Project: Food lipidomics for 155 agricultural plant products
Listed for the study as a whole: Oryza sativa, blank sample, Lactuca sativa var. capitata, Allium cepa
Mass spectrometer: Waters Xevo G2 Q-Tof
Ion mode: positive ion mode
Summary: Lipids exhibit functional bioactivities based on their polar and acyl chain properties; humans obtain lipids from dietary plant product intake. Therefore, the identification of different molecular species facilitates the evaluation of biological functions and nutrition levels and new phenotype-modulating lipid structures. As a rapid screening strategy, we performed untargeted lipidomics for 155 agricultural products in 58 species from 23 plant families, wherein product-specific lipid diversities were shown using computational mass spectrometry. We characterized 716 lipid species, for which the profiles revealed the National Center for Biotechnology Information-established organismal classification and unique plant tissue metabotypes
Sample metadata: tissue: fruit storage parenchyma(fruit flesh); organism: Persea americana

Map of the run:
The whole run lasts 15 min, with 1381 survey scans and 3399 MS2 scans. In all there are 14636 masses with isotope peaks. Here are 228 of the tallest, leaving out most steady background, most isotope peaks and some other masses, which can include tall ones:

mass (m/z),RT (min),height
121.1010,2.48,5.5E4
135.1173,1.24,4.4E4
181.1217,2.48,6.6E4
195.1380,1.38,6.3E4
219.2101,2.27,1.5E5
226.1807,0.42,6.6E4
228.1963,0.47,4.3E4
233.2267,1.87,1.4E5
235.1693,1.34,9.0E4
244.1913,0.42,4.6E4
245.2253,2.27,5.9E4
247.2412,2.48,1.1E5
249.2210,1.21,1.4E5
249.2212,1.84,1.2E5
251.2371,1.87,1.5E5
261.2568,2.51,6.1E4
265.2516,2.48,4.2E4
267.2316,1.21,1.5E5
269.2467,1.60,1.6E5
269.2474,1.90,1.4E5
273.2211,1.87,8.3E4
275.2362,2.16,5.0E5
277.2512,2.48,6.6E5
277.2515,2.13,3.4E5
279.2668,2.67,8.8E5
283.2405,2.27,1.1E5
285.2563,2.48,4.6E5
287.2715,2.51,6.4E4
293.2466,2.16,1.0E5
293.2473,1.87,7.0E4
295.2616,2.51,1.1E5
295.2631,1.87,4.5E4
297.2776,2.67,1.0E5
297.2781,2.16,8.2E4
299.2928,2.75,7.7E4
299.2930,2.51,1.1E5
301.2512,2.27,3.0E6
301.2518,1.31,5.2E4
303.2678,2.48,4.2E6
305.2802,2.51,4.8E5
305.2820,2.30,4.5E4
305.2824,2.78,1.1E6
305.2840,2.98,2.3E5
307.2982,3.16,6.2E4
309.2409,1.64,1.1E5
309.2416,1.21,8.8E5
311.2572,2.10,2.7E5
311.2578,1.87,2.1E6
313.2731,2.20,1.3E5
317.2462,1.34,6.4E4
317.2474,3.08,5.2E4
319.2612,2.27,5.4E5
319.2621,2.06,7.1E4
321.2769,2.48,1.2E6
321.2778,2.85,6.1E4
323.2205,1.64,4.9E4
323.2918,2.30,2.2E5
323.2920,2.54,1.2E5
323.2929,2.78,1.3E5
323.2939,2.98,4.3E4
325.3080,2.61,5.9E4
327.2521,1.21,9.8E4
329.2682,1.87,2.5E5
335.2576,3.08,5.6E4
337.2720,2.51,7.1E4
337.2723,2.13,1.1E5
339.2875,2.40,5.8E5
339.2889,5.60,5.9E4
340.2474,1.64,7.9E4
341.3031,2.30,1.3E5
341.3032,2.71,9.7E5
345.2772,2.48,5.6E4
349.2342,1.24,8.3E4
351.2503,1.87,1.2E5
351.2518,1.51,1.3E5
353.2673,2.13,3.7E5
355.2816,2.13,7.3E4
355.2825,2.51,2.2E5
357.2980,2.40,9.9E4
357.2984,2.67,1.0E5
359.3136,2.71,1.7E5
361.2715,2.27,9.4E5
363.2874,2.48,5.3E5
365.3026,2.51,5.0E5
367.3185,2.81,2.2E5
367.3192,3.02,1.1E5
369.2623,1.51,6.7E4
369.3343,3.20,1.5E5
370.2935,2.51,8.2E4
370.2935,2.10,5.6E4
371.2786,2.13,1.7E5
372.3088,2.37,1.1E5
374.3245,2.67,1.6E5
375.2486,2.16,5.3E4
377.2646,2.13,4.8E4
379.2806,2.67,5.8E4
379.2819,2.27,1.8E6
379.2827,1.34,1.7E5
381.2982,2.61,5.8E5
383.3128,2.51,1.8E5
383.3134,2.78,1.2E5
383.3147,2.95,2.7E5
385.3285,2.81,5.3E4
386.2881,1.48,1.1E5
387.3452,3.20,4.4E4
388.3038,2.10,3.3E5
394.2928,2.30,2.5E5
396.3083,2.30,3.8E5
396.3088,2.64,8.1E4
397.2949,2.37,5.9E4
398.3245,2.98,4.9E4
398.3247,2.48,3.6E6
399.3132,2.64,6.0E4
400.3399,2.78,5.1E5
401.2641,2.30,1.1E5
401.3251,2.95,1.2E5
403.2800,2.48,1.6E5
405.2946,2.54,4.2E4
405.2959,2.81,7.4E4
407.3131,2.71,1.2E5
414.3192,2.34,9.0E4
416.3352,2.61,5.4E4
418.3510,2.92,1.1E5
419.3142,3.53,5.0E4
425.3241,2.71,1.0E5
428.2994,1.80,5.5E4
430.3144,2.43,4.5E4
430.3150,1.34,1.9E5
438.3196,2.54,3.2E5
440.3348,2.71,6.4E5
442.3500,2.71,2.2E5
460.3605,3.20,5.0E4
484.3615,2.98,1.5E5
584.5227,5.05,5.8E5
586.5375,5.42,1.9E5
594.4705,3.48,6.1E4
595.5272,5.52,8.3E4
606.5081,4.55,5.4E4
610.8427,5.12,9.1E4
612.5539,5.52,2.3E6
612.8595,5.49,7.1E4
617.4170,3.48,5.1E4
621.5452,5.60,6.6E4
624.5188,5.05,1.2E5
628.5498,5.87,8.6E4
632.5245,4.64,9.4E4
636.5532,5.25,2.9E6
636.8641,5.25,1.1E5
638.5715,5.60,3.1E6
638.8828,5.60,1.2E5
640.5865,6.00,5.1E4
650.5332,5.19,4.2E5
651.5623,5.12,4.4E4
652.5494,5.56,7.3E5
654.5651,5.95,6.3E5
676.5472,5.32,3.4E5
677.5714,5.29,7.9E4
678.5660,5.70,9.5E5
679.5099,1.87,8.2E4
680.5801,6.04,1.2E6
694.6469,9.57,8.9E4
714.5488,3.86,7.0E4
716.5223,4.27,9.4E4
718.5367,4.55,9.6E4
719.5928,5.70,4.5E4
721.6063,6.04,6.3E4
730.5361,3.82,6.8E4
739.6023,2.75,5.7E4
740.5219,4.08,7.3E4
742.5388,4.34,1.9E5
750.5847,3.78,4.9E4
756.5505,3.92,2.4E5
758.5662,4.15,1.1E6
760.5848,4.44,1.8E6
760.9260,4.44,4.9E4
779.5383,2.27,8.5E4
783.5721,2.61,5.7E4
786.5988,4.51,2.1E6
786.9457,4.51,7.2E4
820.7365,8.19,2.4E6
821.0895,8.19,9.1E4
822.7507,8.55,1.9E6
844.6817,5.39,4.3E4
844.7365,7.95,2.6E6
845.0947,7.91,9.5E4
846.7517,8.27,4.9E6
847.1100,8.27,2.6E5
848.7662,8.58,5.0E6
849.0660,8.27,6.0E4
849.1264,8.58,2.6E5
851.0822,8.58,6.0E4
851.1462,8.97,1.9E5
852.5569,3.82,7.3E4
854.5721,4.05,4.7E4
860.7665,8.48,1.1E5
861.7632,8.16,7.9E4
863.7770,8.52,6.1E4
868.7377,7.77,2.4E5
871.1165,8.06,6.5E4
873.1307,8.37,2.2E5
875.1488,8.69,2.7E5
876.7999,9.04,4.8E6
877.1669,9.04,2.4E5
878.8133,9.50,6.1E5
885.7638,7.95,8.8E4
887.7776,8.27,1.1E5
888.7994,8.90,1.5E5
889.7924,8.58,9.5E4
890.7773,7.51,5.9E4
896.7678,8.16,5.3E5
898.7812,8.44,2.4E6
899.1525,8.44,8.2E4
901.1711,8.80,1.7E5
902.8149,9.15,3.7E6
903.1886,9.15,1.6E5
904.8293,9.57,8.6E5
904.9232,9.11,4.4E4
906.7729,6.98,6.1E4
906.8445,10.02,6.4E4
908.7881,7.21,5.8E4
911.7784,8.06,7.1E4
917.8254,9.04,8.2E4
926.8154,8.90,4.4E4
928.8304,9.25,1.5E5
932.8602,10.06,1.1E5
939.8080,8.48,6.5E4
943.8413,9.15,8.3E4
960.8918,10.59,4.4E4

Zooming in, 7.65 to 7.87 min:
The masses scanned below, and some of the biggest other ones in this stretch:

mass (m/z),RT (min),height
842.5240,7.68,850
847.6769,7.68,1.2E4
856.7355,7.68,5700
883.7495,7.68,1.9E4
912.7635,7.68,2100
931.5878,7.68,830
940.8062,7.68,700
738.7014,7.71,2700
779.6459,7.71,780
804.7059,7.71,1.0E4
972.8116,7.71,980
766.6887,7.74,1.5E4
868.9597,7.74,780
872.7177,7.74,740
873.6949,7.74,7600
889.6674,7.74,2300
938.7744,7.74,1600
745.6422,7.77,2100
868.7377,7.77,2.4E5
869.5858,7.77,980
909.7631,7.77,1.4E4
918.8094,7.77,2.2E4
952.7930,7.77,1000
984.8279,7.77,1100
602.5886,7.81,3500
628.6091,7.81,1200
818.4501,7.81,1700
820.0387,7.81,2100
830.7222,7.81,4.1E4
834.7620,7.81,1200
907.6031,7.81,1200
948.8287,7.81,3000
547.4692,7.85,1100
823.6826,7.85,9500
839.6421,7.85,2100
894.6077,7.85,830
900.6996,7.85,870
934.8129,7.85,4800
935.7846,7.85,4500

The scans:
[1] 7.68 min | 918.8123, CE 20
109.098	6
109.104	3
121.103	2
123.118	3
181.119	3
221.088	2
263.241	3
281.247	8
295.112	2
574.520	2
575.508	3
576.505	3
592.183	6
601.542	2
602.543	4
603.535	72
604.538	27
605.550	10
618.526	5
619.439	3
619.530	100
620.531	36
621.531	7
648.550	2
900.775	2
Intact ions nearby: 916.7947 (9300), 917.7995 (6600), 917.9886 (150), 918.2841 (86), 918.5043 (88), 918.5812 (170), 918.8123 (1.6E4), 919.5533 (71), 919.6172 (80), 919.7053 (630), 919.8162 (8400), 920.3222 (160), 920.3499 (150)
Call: Ion formula probably C57H108NO7+.
Peaks: 281.247: C18H33O2+ | 603.535: C39H71O4+ | 605.550: C39H73O4+ | 619.530: C39H71O5+

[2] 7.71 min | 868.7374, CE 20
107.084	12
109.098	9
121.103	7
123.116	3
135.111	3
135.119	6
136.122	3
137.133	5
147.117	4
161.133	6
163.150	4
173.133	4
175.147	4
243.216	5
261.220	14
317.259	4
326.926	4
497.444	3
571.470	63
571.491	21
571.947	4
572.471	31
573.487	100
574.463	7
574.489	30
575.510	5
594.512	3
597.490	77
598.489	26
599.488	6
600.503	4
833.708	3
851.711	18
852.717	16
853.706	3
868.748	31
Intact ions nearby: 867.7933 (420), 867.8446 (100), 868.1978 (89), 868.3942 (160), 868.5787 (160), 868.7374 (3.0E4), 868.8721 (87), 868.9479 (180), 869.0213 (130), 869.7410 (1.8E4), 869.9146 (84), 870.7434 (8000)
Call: Composition C55H98NO6+; not identified further. Class: Glycerolipids.
Peaks: 137.133: C10H17+ | 161.133: C12H17+ | 173.133: C13H17+ | 261.220: C18H29O+ | 571.470: C37H63O4+ | 571.491: C34H67O6+ | 573.487: C37H65O4+ | 597.490: C39H65O4+ | 851.711: C55H95O6+ (loss of NH3) | 852.717: C55H96O6+• | 868.748: precursor

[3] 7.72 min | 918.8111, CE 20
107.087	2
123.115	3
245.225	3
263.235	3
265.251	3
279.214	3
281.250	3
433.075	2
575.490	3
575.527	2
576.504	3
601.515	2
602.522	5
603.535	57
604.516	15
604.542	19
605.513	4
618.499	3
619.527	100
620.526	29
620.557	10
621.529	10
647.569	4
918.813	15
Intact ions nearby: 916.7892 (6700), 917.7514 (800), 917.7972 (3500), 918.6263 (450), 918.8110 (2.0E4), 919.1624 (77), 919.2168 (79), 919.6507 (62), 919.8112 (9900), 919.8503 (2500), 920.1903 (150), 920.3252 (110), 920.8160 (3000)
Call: Composition C57H108NO7+; not identified further. Class: Glycerolipids.
Peaks: 603.535: C39H71O4+ | 604.516: C34H70NO7+ | 604.542: C39H72O4+• | 619.527: C39H71O5+ | 620.526: C38H70NO5+ | 918.813: precursor

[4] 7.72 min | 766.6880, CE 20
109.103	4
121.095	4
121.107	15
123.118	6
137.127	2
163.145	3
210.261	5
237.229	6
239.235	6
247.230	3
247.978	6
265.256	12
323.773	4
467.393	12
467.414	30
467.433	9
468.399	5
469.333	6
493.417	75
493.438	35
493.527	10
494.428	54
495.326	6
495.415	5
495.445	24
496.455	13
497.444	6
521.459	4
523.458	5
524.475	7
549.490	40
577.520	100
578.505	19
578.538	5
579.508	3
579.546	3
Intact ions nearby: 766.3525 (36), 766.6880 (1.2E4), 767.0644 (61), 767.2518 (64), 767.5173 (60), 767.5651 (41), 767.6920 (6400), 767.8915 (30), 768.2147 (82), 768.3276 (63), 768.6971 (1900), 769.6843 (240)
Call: Level 3: TG 44:1 | C47H88O6 | [M+NH4]+.
Peaks: 521.459: C33H61O4+ | 549.490: C35H65O4+ | 577.520: C37H69O4+

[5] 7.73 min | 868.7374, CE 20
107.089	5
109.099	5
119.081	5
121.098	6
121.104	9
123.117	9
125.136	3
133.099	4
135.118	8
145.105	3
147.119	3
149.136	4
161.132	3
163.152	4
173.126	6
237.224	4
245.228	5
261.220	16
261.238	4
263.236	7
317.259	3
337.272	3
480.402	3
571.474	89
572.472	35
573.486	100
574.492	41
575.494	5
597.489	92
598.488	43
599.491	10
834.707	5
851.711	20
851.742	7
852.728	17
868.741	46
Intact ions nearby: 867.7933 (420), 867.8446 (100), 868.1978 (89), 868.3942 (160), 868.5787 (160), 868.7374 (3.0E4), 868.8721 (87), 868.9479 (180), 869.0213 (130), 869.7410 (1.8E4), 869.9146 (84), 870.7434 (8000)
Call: triacylglycerol; TG 52:6; C55H94O6; [M+NH4]+.
Peaks: 245.228: C18H29+ | 261.220: C18H29O+ | 263.236: C18H31O+ | 571.474: C37H63O4+ | 573.486: C37H65O4+ | 597.489: C39H65O4+ | 851.711: C55H95O6+ (loss of NH3) | 868.741: precursor

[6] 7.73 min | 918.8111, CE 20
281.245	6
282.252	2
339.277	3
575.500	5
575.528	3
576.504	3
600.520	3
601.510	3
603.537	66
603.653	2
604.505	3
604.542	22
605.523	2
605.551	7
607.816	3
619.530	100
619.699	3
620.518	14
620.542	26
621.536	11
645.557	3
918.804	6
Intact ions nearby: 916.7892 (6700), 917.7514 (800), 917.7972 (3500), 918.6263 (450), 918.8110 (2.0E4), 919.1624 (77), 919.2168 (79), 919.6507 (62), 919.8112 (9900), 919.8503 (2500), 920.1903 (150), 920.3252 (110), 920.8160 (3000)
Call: Composition C57H108NO7+; not identified further. Class: Glycerolipids.
Peaks: 575.500: C37H67O4+ | 603.537: C39H71O4+ | 605.551: C39H73O4+ | 619.530: C39H71O5+ | 620.542: C35H74NO7+ | 621.536: C38H71NO5+• | 918.804: precursor

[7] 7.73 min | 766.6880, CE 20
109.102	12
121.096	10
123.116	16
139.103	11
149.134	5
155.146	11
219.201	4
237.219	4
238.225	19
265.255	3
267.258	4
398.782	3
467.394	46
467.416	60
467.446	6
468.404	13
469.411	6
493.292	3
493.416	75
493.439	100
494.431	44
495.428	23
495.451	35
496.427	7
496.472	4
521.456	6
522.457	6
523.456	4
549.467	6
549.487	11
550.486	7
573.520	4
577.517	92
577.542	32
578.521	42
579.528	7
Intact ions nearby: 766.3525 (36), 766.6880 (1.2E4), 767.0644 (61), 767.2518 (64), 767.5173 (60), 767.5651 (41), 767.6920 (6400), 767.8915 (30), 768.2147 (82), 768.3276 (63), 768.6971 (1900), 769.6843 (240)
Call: Composition C47H92NO6+; not identified further.

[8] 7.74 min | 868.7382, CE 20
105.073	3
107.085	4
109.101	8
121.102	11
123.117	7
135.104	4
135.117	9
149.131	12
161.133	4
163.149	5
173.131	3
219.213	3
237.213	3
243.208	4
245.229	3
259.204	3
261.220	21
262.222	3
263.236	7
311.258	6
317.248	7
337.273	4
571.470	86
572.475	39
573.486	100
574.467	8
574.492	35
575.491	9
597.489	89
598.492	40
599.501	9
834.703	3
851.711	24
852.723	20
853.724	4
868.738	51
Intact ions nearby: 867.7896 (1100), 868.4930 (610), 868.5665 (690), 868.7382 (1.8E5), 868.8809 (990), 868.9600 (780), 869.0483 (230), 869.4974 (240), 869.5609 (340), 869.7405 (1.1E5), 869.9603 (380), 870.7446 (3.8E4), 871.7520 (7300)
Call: triacylglycerol; TG 52:6; C55H94O6; [M+NH4]+. Only the total of carbons and double bonds is known.
Peaks: 109.101: C8H13+ | 261.220: C18H29O+ | 263.236: C18H31O+ | 311.258: C19H35O3+ | 317.248: C21H33O2+ | 571.470: C37H63O4+ | 573.486: C37H65O4+ | 574.492: C37H66O4+• | 597.489: C39H65O4+ | 599.501: C39H67O4+ | 851.711: C55H95O6+ (loss of NH3) | 852.723: C55H96O6+• | 868.738: precursor

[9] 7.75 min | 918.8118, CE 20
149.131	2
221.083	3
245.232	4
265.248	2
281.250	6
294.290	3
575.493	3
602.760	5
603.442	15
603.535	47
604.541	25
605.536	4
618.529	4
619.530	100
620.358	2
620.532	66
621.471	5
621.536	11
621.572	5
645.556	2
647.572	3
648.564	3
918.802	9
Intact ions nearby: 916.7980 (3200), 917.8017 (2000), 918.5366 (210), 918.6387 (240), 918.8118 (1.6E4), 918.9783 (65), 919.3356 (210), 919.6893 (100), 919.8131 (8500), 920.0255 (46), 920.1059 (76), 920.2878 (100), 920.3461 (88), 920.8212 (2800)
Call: Ion formula probably C57H108NO7+.
Peaks: 603.535: C39H71O4+ | 604.541: C39H72O4+• | 619.530: C39H71O5+ | 621.471: C37H65O7+ | 918.802: precursor

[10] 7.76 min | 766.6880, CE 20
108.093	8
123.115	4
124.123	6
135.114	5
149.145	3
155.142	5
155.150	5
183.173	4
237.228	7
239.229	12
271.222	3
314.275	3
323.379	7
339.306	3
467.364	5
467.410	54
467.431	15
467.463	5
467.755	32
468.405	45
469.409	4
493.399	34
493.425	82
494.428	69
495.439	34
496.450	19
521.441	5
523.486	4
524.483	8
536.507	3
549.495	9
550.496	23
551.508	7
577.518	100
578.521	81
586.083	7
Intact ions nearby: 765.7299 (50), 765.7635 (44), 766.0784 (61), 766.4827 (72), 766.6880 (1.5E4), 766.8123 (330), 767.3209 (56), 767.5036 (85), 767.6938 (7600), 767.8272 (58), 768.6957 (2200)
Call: Composition C47H92NO6+; not identified further. Class: Glycerolipids.
Peaks: 155.142: C10H19O+ | 467.410: C29H55O4+ | 468.405: C28H54NO4+ | 493.425: C31H57O4+ | 495.439: C31H59O4+ | 577.518: C37H69O4+

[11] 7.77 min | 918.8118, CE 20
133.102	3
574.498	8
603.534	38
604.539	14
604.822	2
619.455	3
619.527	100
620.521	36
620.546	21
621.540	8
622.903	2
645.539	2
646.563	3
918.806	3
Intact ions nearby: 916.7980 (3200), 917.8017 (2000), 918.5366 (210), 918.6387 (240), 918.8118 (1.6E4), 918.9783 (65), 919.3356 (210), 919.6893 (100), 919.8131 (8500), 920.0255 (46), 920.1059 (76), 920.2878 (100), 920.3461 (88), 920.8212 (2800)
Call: Composition C57H108NO7+; not identified further. Class: Glycerolipids.
Peaks: 603.534: C39H71O4+ | 619.527: C39H71O5+ | 620.521: C38H70NO5+ | 620.546: C35H74NO7+ | 918.806: precursor

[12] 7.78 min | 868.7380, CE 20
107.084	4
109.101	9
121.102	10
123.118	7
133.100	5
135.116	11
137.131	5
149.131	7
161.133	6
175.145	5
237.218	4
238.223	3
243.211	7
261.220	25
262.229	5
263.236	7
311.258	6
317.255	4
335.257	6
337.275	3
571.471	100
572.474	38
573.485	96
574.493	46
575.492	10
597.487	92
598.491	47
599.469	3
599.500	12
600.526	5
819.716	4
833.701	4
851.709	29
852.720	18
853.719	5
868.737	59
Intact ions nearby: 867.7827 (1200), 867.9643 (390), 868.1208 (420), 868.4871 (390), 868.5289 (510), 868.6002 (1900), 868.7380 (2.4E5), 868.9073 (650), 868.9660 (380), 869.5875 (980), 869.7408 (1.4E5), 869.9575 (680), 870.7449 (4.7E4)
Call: Level 3: TG 52:6 | C55H94O6 | [M+NH4]+.
Peaks: 109.101: C8H13+ | 133.100: C10H13+ | 161.133: C12H17+ | 243.211: C18H27+ | 261.220: C18H29O+ | 263.236: C18H31O+ | 311.258: C19H35O3+ | 335.257: C21H35O3+ | 571.471: C37H63O4+ | 573.485: C37H65O4+ | 574.493: C37H66O4+• | 597.487: C39H65O4+ | 599.500: C39H67O4+ | 833.701: C55H93O5+ (loss of H2O + NH3) | 851.709: C55H95O6+ (loss of NH3) | 852.720: C55H96O6+• | 868.737: precursor

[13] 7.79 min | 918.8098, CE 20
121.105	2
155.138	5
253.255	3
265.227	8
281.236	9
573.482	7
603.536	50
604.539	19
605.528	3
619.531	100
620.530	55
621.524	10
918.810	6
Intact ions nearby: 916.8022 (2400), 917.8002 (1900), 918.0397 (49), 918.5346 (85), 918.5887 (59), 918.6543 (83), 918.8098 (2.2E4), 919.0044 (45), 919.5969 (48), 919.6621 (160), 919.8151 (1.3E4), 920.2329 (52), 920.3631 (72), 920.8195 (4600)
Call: Ion formula probably C57H108NO7+.
Peaks: 603.536: C39H71O4+ | 619.531: C39H71O5+ | 918.810: precursor

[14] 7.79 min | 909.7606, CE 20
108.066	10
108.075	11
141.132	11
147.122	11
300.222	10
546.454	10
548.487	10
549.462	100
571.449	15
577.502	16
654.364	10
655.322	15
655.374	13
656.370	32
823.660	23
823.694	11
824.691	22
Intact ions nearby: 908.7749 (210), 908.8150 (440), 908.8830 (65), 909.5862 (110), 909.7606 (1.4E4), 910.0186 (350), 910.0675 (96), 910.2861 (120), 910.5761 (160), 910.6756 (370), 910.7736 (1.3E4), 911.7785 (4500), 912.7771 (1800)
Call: Composition C57H101N2O6+; not identified further. Another ion of the same compound would help confirm this.
Peaks: 108.066: C3H10NO3+ | 300.222: C19H28N2O+• | 546.454: C34H60NO4+ | 548.487: C31H66NO6+ | 549.462: C33H61N2O4+ | 571.449: C35H59N2O4+ | 823.660: C51H87N2O6+ (loss of C6H14) | 824.691: C56H90NO3+

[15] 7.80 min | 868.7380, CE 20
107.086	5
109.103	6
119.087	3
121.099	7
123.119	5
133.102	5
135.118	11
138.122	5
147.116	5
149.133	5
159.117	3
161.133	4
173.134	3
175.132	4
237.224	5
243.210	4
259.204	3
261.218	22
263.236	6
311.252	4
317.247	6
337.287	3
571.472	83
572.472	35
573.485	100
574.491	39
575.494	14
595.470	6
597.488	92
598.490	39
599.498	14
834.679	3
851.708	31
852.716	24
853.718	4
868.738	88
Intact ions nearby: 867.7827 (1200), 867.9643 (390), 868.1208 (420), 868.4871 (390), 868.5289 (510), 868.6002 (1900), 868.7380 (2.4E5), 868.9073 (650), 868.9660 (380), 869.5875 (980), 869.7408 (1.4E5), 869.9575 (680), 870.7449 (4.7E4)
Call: Level 3: TG 52:6 | C55H94O6 | [M+NH4]+. Only the total of carbons and double bonds is known.
Peaks: 107.086: C8H11+ | 133.102: C10H13+ | 147.116: C11H15+ | 149.133: C11H17+ | 161.133: C12H17+ | 243.210: C18H27+ | 263.236: C18H31O+ | 317.247: C21H33O2+ | 571.472: C37H63O4+ | 573.485: C37H65O4+ | 595.470: C39H63O4+ | 597.488: C39H65O4+ | 851.708: C55H95O6+ (loss of NH3) | 852.716: C55H96O6+• | 868.738: precursor

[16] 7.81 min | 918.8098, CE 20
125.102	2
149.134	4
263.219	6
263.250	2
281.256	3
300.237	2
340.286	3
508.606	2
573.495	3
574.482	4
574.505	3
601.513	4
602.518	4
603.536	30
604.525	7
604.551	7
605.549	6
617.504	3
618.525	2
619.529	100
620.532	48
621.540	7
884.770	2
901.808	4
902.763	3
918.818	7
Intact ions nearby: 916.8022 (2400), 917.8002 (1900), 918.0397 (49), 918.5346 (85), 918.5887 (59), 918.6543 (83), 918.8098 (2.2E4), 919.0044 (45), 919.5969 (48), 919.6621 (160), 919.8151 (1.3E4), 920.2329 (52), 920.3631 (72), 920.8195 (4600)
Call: Ion formula probably C57H108NO7+.
Peaks: 149.134: C11H17+ | 603.536: C39H71O4+ | 604.551: C35H74NO6+ | 605.549: C39H73O4+ | 619.529: C39H71O5+ | 918.818: precursor

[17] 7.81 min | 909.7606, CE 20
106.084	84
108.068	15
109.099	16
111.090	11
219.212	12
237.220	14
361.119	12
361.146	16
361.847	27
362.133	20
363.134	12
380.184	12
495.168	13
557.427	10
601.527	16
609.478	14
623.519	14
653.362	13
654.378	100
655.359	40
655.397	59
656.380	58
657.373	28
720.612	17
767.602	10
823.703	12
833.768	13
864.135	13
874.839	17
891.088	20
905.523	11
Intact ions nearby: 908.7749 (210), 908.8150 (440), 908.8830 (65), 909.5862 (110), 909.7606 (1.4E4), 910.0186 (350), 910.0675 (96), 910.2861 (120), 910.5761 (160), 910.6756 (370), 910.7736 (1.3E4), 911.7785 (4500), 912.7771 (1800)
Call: Composition C57H101N2O6+; not identified further. Another ion of the same compound would help confirm this. Some main peaks are unassigned, so the spectrum may be mixed.

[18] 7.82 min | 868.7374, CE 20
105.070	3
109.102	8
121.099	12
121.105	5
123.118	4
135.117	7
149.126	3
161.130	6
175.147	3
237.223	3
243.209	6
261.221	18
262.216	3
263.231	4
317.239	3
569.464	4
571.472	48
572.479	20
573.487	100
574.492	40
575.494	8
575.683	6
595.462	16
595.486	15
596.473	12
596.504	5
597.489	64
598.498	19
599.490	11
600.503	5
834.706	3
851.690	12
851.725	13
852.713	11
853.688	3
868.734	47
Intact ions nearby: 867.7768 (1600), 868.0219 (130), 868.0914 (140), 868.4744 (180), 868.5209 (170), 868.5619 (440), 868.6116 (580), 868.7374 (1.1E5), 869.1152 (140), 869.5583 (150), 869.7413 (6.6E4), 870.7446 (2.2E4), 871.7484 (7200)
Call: Lipid: TG 52:6 (C55H94O6, [M+NH4]+).
Peaks: 109.102: C8H13+ | 261.221: C18H29O+ | 571.472: C37H63O4+ | 572.479: C37H64O4+• | 573.487: C37H65O4+ | 595.462: C38H61NO4+• | 596.504: C39H66NO3+ | 597.489: C39H65O4+ | 598.498: C39H66O4+• | 599.490: C38H65NO4+• | 852.713: C54H94NO6+ (loss of CH4) | 868.734: precursor

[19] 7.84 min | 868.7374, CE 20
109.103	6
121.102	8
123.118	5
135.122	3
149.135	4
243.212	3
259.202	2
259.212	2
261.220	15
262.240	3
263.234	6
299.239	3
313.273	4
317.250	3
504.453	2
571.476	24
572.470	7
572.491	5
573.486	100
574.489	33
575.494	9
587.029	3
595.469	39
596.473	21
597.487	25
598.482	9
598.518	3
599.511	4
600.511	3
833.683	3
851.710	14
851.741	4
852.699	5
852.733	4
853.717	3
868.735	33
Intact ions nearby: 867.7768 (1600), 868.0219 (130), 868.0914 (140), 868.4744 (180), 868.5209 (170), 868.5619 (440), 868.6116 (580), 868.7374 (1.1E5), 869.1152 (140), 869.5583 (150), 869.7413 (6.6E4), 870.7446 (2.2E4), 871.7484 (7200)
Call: Lipid: TG 52:6 (C55H94O6, [M+NH4]+).
Peaks: 261.220: C18H29O+ | 571.476: C37H63O4+ | 572.470: C36H62NO4+ | 572.491: C33H66NO6+ | 573.486: C37H65O4+ | 595.469: C39H63O4+ | 597.487: C39H65O4+ | 598.482: C38H64NO4+ | 851.710: C55H95O6+ (loss of NH3) | 868.735: precursor

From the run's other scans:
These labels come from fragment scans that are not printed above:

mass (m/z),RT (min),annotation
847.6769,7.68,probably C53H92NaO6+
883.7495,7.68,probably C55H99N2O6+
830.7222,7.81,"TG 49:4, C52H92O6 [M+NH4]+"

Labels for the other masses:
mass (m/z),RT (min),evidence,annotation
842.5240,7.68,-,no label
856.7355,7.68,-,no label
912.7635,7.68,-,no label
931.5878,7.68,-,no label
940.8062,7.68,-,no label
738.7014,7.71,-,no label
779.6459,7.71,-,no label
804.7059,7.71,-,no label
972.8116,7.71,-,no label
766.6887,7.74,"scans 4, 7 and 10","TG 44:1, C47H88O6 [M+NH4]+"
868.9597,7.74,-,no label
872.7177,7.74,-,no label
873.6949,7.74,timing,probably [M+Na]+ of the molecule that gives 868.7377 (TG 52:6)
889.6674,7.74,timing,probably [M+K]+ of the molecule that gives 868.7377 (TG 52:6)
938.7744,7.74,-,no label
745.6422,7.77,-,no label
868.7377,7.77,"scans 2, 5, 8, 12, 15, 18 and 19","TG 52:6, C55H94O6 [M+NH4]+"
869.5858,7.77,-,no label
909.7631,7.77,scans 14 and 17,probably C57H101N2O6+
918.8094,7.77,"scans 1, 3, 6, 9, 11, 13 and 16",tentatively C57H108NO7+
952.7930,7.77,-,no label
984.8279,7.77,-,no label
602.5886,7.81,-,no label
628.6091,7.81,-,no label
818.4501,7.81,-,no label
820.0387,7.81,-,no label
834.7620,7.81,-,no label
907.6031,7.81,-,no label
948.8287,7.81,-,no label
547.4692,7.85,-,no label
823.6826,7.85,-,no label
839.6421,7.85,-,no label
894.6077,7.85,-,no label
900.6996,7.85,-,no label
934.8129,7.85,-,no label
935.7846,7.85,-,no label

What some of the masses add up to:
- At 7.77 min, 3 masses probably come from one molecule, TG 52:6 (C55H94O6): 868.7377 [M+NH4]+, 873.6949 [M+Na]+ and 889.6674 [M+K]+.